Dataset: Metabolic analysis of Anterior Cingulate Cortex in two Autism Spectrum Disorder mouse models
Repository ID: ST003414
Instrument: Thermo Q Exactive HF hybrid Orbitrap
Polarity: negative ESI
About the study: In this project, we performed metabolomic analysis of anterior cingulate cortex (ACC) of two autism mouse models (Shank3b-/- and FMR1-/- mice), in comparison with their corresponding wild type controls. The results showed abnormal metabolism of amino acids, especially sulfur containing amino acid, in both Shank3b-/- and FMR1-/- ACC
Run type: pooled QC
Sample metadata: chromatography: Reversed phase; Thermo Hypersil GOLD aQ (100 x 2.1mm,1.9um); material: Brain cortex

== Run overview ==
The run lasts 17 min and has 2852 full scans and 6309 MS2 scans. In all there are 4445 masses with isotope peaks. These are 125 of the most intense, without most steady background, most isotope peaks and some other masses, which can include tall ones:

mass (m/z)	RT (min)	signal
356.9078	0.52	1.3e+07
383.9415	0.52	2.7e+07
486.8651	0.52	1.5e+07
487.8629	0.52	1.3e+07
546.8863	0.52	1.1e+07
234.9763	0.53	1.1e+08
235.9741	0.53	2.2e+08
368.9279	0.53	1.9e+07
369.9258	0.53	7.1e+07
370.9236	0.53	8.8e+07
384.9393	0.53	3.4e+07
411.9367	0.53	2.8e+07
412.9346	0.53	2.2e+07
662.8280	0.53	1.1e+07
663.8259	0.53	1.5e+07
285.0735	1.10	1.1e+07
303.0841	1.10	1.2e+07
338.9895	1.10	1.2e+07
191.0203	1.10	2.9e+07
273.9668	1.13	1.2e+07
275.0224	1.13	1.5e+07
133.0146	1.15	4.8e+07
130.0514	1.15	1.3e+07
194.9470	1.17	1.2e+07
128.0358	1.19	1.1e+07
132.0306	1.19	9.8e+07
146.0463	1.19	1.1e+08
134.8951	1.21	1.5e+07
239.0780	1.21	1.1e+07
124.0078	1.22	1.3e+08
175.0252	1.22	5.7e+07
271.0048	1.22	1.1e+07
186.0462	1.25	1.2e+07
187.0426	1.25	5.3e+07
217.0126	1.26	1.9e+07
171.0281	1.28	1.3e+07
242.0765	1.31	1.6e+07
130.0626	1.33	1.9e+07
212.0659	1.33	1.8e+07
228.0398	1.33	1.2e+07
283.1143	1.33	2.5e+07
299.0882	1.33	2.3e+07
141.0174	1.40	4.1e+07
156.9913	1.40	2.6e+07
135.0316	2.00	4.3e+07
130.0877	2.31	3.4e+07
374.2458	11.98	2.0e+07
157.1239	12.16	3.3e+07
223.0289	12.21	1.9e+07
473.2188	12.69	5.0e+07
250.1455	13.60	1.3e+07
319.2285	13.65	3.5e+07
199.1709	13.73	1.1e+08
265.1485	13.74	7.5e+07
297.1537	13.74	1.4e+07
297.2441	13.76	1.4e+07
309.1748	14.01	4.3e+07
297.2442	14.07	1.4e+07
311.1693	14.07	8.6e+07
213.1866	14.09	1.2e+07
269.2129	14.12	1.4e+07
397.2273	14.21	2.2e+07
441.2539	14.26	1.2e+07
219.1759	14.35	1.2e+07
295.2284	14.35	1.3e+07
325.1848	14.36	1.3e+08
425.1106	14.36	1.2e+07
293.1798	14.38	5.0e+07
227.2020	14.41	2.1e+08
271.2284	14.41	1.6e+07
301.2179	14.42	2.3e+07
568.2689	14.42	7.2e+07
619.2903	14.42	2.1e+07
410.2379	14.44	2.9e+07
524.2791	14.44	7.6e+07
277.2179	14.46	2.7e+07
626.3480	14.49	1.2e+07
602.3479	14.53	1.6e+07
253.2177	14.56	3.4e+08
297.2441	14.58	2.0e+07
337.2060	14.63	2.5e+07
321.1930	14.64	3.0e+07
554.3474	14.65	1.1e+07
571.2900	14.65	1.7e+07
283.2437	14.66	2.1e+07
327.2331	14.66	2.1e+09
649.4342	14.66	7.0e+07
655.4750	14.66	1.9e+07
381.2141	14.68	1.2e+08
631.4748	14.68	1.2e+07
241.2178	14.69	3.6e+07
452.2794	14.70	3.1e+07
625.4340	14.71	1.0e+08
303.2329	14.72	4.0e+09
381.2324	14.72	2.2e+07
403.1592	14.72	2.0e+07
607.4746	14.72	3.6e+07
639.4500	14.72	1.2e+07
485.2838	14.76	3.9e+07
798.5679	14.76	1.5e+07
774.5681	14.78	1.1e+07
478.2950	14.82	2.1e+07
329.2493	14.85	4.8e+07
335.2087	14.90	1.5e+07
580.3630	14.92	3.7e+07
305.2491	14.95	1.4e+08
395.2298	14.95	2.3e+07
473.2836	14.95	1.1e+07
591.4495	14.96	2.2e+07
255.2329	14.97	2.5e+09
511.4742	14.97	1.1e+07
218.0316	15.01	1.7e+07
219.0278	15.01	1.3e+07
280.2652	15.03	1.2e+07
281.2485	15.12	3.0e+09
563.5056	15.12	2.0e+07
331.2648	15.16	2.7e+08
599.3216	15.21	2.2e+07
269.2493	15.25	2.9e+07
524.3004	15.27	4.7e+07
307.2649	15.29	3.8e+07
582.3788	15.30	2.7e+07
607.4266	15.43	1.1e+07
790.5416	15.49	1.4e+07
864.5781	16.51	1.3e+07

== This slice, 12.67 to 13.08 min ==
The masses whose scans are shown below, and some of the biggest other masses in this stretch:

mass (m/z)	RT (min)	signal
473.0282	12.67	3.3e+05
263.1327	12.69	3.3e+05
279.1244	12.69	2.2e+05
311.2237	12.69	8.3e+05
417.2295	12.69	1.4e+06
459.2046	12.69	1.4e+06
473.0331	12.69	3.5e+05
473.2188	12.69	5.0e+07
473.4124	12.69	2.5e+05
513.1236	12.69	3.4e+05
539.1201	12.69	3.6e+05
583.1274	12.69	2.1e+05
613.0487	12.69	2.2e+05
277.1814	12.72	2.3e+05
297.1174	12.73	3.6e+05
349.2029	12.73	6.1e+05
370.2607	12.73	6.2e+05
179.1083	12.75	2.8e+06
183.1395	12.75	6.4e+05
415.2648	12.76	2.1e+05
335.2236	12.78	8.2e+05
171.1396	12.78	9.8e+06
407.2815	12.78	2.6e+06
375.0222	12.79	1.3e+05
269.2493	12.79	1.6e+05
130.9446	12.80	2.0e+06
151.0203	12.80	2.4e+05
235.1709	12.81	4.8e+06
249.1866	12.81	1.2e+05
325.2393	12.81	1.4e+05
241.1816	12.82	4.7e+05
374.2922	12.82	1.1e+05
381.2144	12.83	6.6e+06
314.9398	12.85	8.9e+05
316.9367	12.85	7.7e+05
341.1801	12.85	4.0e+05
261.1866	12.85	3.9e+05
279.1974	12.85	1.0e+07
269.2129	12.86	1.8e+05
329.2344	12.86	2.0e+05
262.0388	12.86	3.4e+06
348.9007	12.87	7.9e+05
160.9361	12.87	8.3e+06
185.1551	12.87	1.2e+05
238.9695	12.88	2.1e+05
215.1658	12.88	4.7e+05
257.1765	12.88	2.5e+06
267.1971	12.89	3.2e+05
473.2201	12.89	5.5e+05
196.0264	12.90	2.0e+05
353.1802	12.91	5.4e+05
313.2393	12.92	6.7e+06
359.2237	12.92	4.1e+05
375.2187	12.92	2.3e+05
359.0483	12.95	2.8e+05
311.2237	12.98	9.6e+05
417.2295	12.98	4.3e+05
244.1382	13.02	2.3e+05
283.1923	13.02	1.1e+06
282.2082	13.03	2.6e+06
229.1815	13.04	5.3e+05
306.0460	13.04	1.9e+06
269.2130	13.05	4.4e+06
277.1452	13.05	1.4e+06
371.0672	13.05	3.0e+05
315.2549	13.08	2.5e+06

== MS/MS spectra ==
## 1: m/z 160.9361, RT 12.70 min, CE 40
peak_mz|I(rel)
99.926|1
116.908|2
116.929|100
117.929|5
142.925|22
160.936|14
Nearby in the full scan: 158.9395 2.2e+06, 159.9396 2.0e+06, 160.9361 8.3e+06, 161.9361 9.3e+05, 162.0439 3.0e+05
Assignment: Likely inorganic or metal-containing ion.

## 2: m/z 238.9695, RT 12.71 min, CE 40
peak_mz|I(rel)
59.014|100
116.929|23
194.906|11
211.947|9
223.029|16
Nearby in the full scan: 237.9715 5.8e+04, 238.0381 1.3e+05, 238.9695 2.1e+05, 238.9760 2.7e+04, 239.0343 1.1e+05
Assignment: Tentative formulas, best first: C6H7O6S2-, score 0.20. The spectrum may be mixed.

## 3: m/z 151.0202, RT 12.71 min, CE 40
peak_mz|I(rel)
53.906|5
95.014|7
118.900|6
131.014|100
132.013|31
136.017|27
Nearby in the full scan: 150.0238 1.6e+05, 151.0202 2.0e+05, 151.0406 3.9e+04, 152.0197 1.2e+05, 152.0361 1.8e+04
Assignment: Mass differences fit HF to 131.014.

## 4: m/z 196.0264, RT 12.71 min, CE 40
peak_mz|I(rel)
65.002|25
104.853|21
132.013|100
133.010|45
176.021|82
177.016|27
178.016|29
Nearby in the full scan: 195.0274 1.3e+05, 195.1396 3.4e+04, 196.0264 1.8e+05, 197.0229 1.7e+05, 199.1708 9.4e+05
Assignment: Mass differences fit H2O to 178.016, HF to 176.021.

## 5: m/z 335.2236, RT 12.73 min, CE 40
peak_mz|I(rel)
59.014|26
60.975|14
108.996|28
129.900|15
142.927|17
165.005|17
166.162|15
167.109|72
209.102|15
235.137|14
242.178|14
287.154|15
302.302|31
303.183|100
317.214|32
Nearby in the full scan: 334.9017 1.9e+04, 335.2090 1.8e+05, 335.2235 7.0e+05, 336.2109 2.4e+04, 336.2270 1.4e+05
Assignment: Ion formula probably C20H31O4-. Some main peaks are unassigned, so the spectrum may be mixed.

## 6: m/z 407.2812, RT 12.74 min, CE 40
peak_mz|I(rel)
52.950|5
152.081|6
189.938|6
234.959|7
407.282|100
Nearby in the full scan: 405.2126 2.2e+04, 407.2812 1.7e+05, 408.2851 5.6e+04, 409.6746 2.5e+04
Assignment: Ion formula probably C24H39O5-.

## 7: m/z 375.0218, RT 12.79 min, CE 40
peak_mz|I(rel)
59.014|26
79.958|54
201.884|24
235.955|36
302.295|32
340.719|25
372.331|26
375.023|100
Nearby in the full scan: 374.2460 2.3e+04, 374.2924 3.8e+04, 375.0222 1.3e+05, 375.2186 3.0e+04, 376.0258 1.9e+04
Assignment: [M-H]- of C17H13ClN2O4S; best candidate, uncertain: Cc1cc(N=Nc2c(O)ccc3ccccc23)c(S(=O)(=O)O)cc1Cl.

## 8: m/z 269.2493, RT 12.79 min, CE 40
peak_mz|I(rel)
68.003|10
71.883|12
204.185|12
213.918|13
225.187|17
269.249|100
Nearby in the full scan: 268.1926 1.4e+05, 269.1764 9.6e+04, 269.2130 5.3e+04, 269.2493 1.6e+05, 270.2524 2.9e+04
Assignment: The ion is C17H33O2-. The spectrum may be mixed.

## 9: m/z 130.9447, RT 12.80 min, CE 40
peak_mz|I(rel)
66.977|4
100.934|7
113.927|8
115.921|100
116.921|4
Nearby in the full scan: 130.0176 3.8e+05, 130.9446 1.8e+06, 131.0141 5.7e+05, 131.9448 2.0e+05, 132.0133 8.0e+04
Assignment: Likely inorganic or metal-containing ion.

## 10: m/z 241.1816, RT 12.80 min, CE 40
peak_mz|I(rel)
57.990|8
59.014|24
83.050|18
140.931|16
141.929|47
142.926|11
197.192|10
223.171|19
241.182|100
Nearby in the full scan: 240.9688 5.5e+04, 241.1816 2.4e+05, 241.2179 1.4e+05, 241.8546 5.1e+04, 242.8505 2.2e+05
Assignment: C14H25O3-; most likely C14H26O3 as [M-H]-. No structure assigned. The spectrum may be mixed.

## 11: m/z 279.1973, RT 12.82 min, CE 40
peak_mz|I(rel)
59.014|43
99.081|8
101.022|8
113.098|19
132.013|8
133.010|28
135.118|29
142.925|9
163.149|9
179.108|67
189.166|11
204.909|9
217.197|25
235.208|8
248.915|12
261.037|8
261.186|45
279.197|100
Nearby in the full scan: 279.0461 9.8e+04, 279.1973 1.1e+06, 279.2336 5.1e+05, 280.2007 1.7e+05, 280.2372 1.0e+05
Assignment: Level 3: C17H28O3 | [M-H]- | FA 17:3;O or isomer. Compound class: fatty acid.
Peaks:
m/z 279.197 precursor
m/z 261.186 C17H25O2-
m/z 235.208 C16H27O-
m/z 217.197 C16H25-
m/z 189.166 C14H21-
m/z 179.108 C11H15O2-
m/z 163.149 C12H19-
m/z 135.118 C10H15-
m/z 113.098 C7H13O-
m/z 59.014 C2H3O2-

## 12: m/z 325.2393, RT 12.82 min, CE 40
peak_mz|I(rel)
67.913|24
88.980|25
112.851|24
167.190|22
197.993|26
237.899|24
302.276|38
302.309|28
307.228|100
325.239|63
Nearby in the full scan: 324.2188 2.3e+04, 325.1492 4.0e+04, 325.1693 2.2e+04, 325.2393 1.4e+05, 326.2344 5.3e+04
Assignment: Ion formula probably C19H33O4-. Some main peaks are unassigned, so the spectrum may be mixed.

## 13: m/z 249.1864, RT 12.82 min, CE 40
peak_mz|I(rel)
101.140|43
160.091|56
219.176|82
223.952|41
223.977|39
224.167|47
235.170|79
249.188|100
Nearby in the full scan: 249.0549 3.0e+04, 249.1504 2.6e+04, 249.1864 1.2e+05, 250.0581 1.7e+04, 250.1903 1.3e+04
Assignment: Ion formula probably C16H25O2-. A better scan would help confirm this.

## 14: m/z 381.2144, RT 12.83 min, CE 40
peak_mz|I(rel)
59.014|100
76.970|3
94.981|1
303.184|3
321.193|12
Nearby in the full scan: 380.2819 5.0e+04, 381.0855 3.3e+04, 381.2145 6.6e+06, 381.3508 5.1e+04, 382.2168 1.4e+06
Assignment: Mass differences fit C2H4O2 to 321.193. Tentative formulas, best first: C17H33O9-, score 0.66. Assuming C17H33O9-: assigned ions: 321.193 C15H29O7-, 59.014 C2H3O2-.

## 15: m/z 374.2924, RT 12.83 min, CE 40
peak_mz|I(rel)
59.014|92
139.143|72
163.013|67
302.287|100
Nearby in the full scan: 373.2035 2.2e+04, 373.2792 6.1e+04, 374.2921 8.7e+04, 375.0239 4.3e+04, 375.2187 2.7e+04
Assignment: Ion formula probably C20H40NO5-.

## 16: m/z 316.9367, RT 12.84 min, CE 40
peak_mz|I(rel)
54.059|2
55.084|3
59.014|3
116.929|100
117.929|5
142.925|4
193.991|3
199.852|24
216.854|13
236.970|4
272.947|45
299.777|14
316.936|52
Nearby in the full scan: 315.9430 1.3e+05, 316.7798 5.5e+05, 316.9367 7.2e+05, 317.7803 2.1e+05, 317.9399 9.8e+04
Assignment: Likely inorganic or metal-containing ion.

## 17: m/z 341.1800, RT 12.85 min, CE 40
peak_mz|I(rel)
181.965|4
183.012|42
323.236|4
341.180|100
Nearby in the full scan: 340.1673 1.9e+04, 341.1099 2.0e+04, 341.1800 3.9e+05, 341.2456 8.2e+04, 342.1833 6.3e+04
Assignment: Ion formula probably C18H29O4S-. A better scan would help confirm this.
Peaks:
m/z 341.180 precursor
m/z 183.012 C8H7O3S-

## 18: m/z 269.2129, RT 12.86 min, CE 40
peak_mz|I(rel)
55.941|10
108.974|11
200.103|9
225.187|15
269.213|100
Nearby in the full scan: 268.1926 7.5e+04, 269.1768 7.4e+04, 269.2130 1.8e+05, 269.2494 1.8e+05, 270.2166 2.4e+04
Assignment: The ion is C16H29O3-. The spectrum may be mixed.

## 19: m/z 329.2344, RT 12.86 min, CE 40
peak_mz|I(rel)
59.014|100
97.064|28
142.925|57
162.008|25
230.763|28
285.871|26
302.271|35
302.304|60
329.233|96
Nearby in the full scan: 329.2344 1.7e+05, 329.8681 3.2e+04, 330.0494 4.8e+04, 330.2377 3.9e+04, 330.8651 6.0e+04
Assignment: Ion formula probably C18H33O5-. A better scan would help confirm this. Some main peaks are unassigned, so the spectrum may be mixed.

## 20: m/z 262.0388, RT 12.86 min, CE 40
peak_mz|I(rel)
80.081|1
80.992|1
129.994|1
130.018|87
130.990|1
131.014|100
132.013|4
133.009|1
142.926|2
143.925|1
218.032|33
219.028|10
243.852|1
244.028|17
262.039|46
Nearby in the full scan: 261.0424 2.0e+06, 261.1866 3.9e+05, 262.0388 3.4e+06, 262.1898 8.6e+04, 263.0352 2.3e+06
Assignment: Likely metal adduct ion.

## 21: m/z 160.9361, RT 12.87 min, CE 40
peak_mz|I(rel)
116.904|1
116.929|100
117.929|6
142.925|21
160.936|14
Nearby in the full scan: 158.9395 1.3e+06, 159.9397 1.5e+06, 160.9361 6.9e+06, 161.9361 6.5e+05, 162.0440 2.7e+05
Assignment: Likely inorganic or metal-containing ion.

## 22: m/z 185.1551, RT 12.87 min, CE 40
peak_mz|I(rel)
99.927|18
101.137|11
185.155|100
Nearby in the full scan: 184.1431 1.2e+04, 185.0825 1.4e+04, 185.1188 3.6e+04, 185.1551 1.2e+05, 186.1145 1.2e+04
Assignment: The ion is C11H21O2-. A better scan would help confirm this.

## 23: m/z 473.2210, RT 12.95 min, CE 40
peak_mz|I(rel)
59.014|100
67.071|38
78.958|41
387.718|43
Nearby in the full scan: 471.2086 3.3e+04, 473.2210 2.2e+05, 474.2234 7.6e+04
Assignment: Ion formula probably C27H29N4O4-. Some main peaks are unassigned, so the spectrum may be mixed.

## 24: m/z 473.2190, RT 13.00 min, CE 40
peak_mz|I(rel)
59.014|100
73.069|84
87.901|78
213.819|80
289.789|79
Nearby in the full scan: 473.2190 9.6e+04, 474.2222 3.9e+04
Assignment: Ion formula probably C26H33O8-. Some main peaks are unassigned, so the spectrum may be mixed.

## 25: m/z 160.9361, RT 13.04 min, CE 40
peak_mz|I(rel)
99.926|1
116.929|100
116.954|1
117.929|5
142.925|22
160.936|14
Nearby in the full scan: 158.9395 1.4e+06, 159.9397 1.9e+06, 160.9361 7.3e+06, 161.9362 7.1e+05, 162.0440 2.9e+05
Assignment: Likely inorganic or metal-containing ion.

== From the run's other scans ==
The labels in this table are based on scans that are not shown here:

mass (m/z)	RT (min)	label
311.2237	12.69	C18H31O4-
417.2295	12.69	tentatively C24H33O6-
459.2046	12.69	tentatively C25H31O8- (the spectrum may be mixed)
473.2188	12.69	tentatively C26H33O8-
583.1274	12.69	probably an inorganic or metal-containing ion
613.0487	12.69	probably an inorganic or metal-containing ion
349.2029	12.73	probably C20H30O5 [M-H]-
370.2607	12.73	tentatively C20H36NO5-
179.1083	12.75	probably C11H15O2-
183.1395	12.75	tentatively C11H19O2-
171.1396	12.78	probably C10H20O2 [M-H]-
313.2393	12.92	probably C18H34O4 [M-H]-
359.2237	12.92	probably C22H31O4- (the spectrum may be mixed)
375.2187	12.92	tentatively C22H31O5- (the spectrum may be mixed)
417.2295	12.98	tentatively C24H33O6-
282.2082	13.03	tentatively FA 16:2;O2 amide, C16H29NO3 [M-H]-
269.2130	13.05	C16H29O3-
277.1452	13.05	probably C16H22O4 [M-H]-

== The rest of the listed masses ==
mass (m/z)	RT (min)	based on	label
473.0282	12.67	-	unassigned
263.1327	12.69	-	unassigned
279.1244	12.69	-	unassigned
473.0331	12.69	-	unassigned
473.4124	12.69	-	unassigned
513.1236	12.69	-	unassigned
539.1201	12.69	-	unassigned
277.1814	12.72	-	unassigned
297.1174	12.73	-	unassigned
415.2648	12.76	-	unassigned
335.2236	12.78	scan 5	tentatively C20H31O4- (the spectrum may be mixed)
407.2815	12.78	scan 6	tentatively C24H39O5-
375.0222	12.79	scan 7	tentatively Cc1cc(N=Nc2c(O)ccc3ccccc23)c(S(=O)(=O)O)cc1Cl, C17H13ClN2O4S [M-H]-
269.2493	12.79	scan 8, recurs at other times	probably C17H33O2- (the spectrum may be mixed) (perhaps background, or a peak's tail)
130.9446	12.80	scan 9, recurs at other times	probably an inorganic or metal-containing ion (perhaps background, or a peak's tail)
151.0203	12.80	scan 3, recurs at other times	unassigned (perhaps background, or a peak's tail)
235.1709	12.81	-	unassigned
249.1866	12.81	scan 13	tentatively C16H25O2-
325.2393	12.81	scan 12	tentatively C19H33O4- (the spectrum may be mixed)
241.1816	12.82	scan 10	probably C14H26O3 [M-H]- (the spectrum may be mixed)
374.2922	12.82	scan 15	tentatively C20H40NO5-
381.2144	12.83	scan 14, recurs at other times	unassigned (perhaps background, or a peak's tail)
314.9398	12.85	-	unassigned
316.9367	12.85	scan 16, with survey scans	probably an isotope peak of 314.9398
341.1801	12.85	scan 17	tentatively C18H29O4S-
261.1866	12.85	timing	probably [M-H-H2O]- of the molecule that gives 279.1974 (tentatively FA 17:3;O or an isomer)
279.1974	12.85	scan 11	tentatively FA 17:3;O or an isomer, C17H28O3 [M-H]-
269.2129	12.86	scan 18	probably C16H29O3- (the spectrum may be mixed)
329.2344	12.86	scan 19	tentatively C18H33O5- (the spectrum may be mixed)
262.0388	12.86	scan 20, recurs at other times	probably a metal adduct ion (perhaps background, or a peak's tail)
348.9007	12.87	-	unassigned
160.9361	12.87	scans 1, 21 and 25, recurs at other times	probably an inorganic or metal-containing ion (perhaps background, or a peak's tail)
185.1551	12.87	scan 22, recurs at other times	probably C11H21O2- (perhaps background, or a peak's tail)
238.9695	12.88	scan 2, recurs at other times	unassigned (perhaps background, or a peak's tail)
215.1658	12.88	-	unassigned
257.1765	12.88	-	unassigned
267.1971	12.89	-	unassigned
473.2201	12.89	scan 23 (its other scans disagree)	tentatively C27H29N4O4- (the spectrum may be mixed)
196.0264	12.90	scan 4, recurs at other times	unassigned (perhaps background, or a peak's tail)
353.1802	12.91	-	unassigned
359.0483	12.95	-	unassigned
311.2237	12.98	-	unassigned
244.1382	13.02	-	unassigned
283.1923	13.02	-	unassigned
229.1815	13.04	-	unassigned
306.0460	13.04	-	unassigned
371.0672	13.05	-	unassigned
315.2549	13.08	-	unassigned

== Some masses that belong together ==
- At 12.85 min, 2 masses probably come from one molecule, tentatively FA 17:3;O or an isomer (C17H28O3): 279.1974 [M-H]- and 261.1866 [M-H-H2O]-.